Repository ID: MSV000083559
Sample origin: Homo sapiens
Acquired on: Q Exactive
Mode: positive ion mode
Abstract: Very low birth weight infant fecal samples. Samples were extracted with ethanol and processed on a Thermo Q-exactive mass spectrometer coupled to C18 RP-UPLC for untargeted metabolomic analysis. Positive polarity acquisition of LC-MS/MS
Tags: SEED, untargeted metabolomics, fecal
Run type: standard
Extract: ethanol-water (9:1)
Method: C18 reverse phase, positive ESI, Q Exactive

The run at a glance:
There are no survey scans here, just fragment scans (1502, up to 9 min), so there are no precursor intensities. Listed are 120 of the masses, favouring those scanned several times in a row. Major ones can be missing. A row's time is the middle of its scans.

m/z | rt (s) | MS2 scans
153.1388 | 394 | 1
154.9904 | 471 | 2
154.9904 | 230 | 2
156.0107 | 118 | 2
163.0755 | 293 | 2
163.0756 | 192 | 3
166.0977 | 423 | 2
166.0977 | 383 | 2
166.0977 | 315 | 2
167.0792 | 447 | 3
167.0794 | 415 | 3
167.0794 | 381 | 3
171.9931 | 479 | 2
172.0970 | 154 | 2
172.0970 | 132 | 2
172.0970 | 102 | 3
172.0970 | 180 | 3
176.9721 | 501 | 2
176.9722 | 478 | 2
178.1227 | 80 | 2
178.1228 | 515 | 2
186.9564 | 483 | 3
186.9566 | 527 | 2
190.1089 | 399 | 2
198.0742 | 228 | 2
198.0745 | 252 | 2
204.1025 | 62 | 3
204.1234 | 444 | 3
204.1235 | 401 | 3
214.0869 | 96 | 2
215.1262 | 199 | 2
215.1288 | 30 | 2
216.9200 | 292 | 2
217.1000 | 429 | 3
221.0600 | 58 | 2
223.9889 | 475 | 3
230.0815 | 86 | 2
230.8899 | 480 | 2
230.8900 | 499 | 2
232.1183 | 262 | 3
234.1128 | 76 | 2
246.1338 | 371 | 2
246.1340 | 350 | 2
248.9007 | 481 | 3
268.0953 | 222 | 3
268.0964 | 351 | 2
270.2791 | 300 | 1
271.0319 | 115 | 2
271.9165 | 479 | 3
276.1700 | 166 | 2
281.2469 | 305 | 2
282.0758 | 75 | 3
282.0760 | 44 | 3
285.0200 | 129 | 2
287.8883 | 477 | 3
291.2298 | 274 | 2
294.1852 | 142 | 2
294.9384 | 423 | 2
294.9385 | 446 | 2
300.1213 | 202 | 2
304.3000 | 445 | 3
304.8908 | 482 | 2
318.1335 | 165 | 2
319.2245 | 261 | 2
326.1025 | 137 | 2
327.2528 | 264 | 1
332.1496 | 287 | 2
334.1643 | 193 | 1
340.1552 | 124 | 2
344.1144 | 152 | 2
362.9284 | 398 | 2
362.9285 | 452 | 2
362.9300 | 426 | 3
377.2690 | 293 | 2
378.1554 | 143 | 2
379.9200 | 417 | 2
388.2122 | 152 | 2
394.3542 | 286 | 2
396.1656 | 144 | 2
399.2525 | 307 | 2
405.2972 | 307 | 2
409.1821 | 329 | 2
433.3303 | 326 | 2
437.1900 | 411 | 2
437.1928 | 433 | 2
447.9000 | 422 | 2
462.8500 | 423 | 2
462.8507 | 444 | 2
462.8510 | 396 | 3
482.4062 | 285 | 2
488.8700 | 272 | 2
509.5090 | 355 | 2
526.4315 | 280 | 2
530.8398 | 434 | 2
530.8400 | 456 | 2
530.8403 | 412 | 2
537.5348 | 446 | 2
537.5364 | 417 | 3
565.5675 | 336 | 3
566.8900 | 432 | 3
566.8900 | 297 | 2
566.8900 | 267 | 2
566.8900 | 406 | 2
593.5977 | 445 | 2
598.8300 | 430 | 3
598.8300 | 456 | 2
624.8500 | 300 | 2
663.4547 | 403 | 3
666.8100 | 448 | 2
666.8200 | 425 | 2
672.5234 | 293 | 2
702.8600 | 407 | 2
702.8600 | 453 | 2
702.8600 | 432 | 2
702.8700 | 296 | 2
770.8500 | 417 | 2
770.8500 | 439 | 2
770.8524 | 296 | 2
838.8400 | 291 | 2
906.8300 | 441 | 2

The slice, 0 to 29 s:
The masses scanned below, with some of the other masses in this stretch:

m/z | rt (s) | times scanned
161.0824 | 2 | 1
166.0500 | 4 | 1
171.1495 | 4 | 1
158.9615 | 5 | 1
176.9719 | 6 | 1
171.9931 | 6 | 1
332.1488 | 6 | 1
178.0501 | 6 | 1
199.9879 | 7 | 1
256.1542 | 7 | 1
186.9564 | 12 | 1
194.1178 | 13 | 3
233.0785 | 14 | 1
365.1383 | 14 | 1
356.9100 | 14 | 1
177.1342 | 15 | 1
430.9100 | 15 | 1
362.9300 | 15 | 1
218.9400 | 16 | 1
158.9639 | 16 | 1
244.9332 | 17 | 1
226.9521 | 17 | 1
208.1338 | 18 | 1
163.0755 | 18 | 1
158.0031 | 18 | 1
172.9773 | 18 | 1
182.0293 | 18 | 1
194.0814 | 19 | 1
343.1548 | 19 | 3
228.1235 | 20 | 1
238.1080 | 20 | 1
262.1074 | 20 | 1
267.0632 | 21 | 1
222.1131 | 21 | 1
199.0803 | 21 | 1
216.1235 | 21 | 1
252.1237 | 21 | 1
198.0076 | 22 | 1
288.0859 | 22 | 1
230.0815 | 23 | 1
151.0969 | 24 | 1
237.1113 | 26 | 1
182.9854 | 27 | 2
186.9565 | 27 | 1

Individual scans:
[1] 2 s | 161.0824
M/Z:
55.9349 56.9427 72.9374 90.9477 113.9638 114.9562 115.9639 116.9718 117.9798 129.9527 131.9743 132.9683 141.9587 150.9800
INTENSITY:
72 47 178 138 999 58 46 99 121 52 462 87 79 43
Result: Likely inorganic or metal-containing ion.

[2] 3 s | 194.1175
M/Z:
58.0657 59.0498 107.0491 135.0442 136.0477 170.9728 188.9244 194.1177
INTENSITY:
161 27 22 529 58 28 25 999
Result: [M]+ of C11H16NO2; a weak lead is (4-carboxyphenyl)methyl-trimethylazanium, C[N+](C)(C)Cc1ccc(C(=O)O)cc1 or something close to it.
Chance of each structure for C11H16NO2 [M]+: (4-carboxyphenyl)methyl-trimethylazanium, C[N+](C)(C)Cc1ccc(C(=O)O)cc1 39% | (3-carboxyphenyl)methyl-trimethylazanium, C[N+](C)(C)Cc1cccc(C(=O)O)c1 6% | none of these 55%
Fragment ions: 58.0657 C3H8N+ | 59.0498 C3H7O+ | 107.0491 C7H7O+ loss of C4H9NO | 135.0442 C8H7O2+ loss of C3H9N | 194.1177 precursor

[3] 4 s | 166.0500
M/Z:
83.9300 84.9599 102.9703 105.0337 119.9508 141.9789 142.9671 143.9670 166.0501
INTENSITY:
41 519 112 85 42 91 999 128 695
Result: Tentative composition C8H8NO3+. A better scan would help confirm this. Much of the strong signal is not assigned to this ion.

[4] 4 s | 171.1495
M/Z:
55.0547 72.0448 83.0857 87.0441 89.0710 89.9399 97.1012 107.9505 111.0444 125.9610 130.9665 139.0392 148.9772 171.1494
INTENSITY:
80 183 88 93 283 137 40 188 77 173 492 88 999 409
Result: Tentative composition C9H19N2O+. Much of the strong signal is not assigned to this ion.

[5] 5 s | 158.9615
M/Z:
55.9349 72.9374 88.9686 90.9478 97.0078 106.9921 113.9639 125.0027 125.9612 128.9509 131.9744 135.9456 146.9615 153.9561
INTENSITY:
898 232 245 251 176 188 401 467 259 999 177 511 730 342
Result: Likely salt cluster ion.

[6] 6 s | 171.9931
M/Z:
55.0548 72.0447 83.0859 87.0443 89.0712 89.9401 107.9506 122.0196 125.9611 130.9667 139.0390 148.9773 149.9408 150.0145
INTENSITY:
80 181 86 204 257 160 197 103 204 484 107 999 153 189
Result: Likely inorganic or metal-containing ion.

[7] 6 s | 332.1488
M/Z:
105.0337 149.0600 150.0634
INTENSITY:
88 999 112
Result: [M+NH4]+ of C18H18O5; best candidate, uncertain: Diethylene glycol dibenzoate, O=C(OCCOCCOC(=O)c1ccccc1)c1ccccc1. Likely class: Benzene and substituted derivatives.
Chance of each structure for C18H18O5 [M+NH4]+: Diethylene glycol dibenzoate, O=C(OCCOCCOC(=O)c1ccccc1)c1ccccc1 70% | none of these 30%
Fragment ions: 105.0337 C7H5O+ | 149.0600 C9H9O2+

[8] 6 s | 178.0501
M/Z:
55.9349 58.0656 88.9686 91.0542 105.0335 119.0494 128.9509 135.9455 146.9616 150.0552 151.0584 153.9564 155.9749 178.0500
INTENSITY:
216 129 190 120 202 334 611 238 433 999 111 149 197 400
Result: Tentative composition C9H8NO3+.

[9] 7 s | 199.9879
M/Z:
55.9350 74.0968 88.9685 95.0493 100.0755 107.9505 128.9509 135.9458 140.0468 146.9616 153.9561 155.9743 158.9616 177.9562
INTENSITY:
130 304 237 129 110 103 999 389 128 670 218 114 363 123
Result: Likely inorganic or metal-containing ion.

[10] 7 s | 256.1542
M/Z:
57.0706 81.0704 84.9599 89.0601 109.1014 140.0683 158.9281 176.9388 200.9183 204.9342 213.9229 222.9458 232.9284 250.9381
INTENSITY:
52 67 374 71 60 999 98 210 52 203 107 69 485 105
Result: Tentative composition C13H22NO4+. Another ion of the same compound would help confirm this. Much of the strong signal is not assigned to this ion.

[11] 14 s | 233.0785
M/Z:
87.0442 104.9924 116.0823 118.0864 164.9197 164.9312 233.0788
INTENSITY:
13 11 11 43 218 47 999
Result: Ion formula C11H14NaO4+; adduct and structure open. Another ion of the same compound would help confirm this.

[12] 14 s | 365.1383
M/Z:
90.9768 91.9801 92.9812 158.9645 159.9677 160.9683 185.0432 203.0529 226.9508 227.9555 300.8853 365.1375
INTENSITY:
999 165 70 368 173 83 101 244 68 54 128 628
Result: Tentative composition C20H22NaO5+. Another ion of the same compound would help confirm this. Much of the strong signal is not assigned to this ion.

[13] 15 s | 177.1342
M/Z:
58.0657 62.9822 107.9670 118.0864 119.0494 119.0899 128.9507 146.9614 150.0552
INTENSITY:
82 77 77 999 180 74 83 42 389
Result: Tentative composition C6H17N4O2+. Another ion of the same compound would help confirm this.
Fragment ions: 58.0657 C3H8N+ | 118.0864 C5H12NO2+ loss of CH5N3

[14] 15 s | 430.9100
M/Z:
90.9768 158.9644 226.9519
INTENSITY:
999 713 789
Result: Likely salt cluster ion.

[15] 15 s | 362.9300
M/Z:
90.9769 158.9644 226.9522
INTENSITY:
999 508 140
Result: Likely salt cluster ion.

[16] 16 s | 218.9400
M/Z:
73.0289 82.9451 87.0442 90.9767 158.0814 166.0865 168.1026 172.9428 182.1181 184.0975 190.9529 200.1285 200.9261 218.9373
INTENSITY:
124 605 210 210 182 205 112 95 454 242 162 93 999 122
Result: Formula: undetermined. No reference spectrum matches.

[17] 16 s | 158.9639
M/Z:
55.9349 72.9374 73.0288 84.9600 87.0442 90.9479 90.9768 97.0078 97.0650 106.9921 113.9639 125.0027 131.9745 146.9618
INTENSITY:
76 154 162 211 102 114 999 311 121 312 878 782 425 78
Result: Likely salt cluster ion.

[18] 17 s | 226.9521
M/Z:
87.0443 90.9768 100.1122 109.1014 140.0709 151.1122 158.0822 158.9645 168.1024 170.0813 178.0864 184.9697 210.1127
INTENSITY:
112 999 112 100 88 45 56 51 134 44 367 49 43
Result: Likely salt cluster ion. A better scan would help confirm this.

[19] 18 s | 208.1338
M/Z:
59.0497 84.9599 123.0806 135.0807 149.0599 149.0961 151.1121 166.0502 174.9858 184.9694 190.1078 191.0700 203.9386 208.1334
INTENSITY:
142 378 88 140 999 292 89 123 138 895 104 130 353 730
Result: Ion formula C12H18NO2+; adduct and structure open. A better scan would help confirm this.

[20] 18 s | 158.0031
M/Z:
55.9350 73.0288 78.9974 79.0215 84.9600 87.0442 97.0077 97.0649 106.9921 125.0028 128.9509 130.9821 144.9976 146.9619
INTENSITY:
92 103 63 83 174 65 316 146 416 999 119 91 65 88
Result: Formula: undetermined. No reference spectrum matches.

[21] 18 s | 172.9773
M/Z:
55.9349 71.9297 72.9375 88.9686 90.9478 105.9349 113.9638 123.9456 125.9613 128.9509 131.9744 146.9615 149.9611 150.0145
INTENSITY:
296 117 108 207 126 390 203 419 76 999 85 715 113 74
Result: Likely inorganic or metal-containing ion.

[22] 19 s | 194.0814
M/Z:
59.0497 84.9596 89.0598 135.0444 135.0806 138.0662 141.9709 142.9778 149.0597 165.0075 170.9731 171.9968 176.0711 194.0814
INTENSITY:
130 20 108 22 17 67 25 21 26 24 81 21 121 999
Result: Ion formula C10H12NO3+; adduct and structure open. A better scan would help confirm this.
Fragment ions: 59.0497 C3H7O+ | 89.0598 C4H9O2+ | 135.0444 C8H7O2+ loss of C2H5NO | 135.0806 C9H11O+ loss of CHNO2 | 149.0597 C9H9O2+ loss of CH3NO | 176.0711 C10H10NO2+ loss of H2O | 194.0814 precursor

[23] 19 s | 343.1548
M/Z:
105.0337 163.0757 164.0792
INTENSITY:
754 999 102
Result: [M+H]+ of C20H22O5; best candidate, uncertain: Di(propylene glycol) dibenzoate, CC(COCC(C)OC(=O)c1ccccc1)OC(=O)c1ccccc1.
Chance of each structure for C20H22O5 [M+H]+: Di(propylene glycol) dibenzoate, CC(COCC(C)OC(=O)c1ccccc1)OC(=O)c1ccccc1 61% | 2-(2-benzoyloxypropoxy)propyl benzoate, CC(COC(=O)c1ccccc1)OCC(C)OC(=O)c1ccccc1 11% | 3-(3-benzoyloxypropoxy)propyl benzoate, O=C(OCCCOCCCOC(=O)c1ccccc1)c1ccccc1 10% | 2-(1-benzoyloxypropan-2-yloxy)propyl benzoate, CC(COC(=O)c1ccccc1)OC(C)COC(=O)c1ccccc1 9% | none of these 9%
Fragment ions: 105.0337 C7H5O+ | 163.0757 C10H11O2+

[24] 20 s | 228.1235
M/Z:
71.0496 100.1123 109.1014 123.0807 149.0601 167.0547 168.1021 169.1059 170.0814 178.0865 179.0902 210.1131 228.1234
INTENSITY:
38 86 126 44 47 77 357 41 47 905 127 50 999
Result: C11H18NO4+; most likely C11H17NO4 as [M+H]+. No structure assigned.
Fragment ions: 71.0496 C4H7O+ | 100.1123 C6H14N+ | 109.1014 C8H13+ | 123.0807 C8H11O+ | 149.0601 C9H9O2+ | 168.1021 C9H14NO2+ loss of C2H4O2 | 170.0814 C8H12NO3+ loss of C3H6O | 178.0865 C10H12NO2+ | 210.1131 C11H16NO3+ loss of H2O | 228.1234 precursor

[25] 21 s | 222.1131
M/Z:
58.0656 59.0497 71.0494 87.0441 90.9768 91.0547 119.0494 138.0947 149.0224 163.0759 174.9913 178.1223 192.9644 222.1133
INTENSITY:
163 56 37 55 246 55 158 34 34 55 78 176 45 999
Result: C12H16NO3+; most likely C12H15NO3 as [M+H]+. No structure assigned. A better scan would help confirm this.
Fragment ions: 58.0656 C3H8N+ | 59.0497 C3H7O+ | 71.0494 C4H7O+ | 87.0441 C4H7O2+ | 91.0547 C7H7+ | 119.0494 C8H7O+ | 149.0224 C8H5O3+ loss of C4H11N | 163.0759 C10H11O2+ loss of C2H5NO | 178.1223 C11H16NO+ loss of CO2 | 222.1133 precursor

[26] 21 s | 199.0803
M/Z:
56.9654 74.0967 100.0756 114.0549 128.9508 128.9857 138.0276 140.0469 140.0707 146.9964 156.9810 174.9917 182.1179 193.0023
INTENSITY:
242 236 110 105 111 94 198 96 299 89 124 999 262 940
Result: Tentative composition C9H12NO4+. What was isolated is the M+1 isotope of that ion.

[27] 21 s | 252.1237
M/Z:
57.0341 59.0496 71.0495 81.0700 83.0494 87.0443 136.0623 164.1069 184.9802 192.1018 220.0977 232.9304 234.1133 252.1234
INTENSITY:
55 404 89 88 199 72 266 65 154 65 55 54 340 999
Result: C13H18NO4+; most likely C13H17NO4 as [M+H]+. No structure assigned.
Fragment ions: 57.0341 C3H5O+ | 59.0496 C3H7O+ | 71.0495 C4H7O+ | 81.0700 C6H9+ | 83.0494 C5H7O+ | 87.0443 C4H7O2+ | 164.1069 C10H14NO+ loss of C3H4O3 | 192.1018 C11H14NO2+ loss of C2H4O2 | 220.0977 C12H14NO3+ loss of CH4O | 234.1133 C13H16NO3+ loss of H2O | 252.1234 precursor

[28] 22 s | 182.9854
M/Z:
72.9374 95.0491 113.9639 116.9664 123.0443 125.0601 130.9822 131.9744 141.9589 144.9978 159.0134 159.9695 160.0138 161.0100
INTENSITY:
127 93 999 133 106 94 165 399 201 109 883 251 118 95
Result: Probably not a sample metabolite as such: iron adduct ion, FeC5H7N2O2+.

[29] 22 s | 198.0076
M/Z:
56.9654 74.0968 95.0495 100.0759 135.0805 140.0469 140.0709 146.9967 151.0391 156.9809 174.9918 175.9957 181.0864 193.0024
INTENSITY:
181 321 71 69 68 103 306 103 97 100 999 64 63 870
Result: Likely metal adduct ion.

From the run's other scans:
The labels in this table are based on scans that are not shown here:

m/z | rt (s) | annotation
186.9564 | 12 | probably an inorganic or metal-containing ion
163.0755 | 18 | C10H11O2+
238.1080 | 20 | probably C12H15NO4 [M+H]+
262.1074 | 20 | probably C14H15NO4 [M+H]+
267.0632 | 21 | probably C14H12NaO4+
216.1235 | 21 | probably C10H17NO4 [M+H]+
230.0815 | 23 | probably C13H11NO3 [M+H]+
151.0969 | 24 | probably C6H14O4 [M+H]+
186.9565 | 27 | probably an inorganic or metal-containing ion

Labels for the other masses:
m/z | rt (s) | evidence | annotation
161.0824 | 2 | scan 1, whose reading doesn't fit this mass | not assigned
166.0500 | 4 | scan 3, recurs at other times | tentatively C8H8NO3+ (the spectrum may be mixed) (perhaps background, or a peak's tail)
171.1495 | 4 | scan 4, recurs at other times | tentatively C9H19N2O+ (the spectrum may be mixed) (perhaps background, or a peak's tail)
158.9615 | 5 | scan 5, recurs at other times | probably a salt cluster ion (perhaps background, or a peak's tail)
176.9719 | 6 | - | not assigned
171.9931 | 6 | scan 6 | probably an inorganic or metal-containing ion
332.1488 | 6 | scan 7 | tentatively Diethylene glycol dibenzoate, C18H18O5 [M+NH4]+, usually a lab contaminant
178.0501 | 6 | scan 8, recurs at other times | tentatively C9H8NO3+ (perhaps background, or a peak's tail)
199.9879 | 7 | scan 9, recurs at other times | probably an inorganic or metal-containing ion (perhaps background, or a peak's tail)
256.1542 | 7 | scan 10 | tentatively C13H22NO4+ (the spectrum may be mixed)
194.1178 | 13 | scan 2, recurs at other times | tentatively (4-carboxyphenyl)methyl-trimethylazanium or an isomer, C11H16NO2 [M]+, usually a lab contaminant (perhaps background, or a peak's tail)
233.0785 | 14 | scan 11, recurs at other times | probably C11H14NaO4+ (perhaps background, or a peak's tail)
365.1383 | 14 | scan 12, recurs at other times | tentatively C20H22NaO5+ (the spectrum may be mixed) (perhaps background, or a peak's tail)
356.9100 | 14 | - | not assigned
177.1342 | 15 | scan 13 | tentatively C6H17N4O2+
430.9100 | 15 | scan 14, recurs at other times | probably a salt cluster ion (perhaps background, or a peak's tail)
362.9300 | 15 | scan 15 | probably a salt cluster ion
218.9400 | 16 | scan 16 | not assigned
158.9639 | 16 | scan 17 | probably a salt cluster ion
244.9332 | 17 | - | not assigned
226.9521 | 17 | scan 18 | probably a salt cluster ion
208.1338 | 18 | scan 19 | probably C12H18NO2+
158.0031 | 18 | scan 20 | not assigned
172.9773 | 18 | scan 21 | probably an inorganic or metal-containing ion
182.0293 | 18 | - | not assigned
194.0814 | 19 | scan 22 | probably C10H12NO3+
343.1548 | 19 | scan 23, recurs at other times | tentatively Di(propylene glycol) dibenzoate, C20H22O5 [M+H]+, usually a lab contaminant (perhaps background, or a peak's tail)
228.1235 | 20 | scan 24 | probably C11H17NO4 [M+H]+
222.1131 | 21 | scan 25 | probably C12H15NO3 [M+H]+
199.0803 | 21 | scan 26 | perhaps an isotope peak of C9H12NO4+
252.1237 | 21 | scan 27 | probably C13H17NO4 [M+H]+
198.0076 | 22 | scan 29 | probably a metal adduct ion
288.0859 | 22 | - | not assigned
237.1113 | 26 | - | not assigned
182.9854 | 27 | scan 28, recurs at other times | probably an iron adduct ion (perhaps background, or a peak's tail)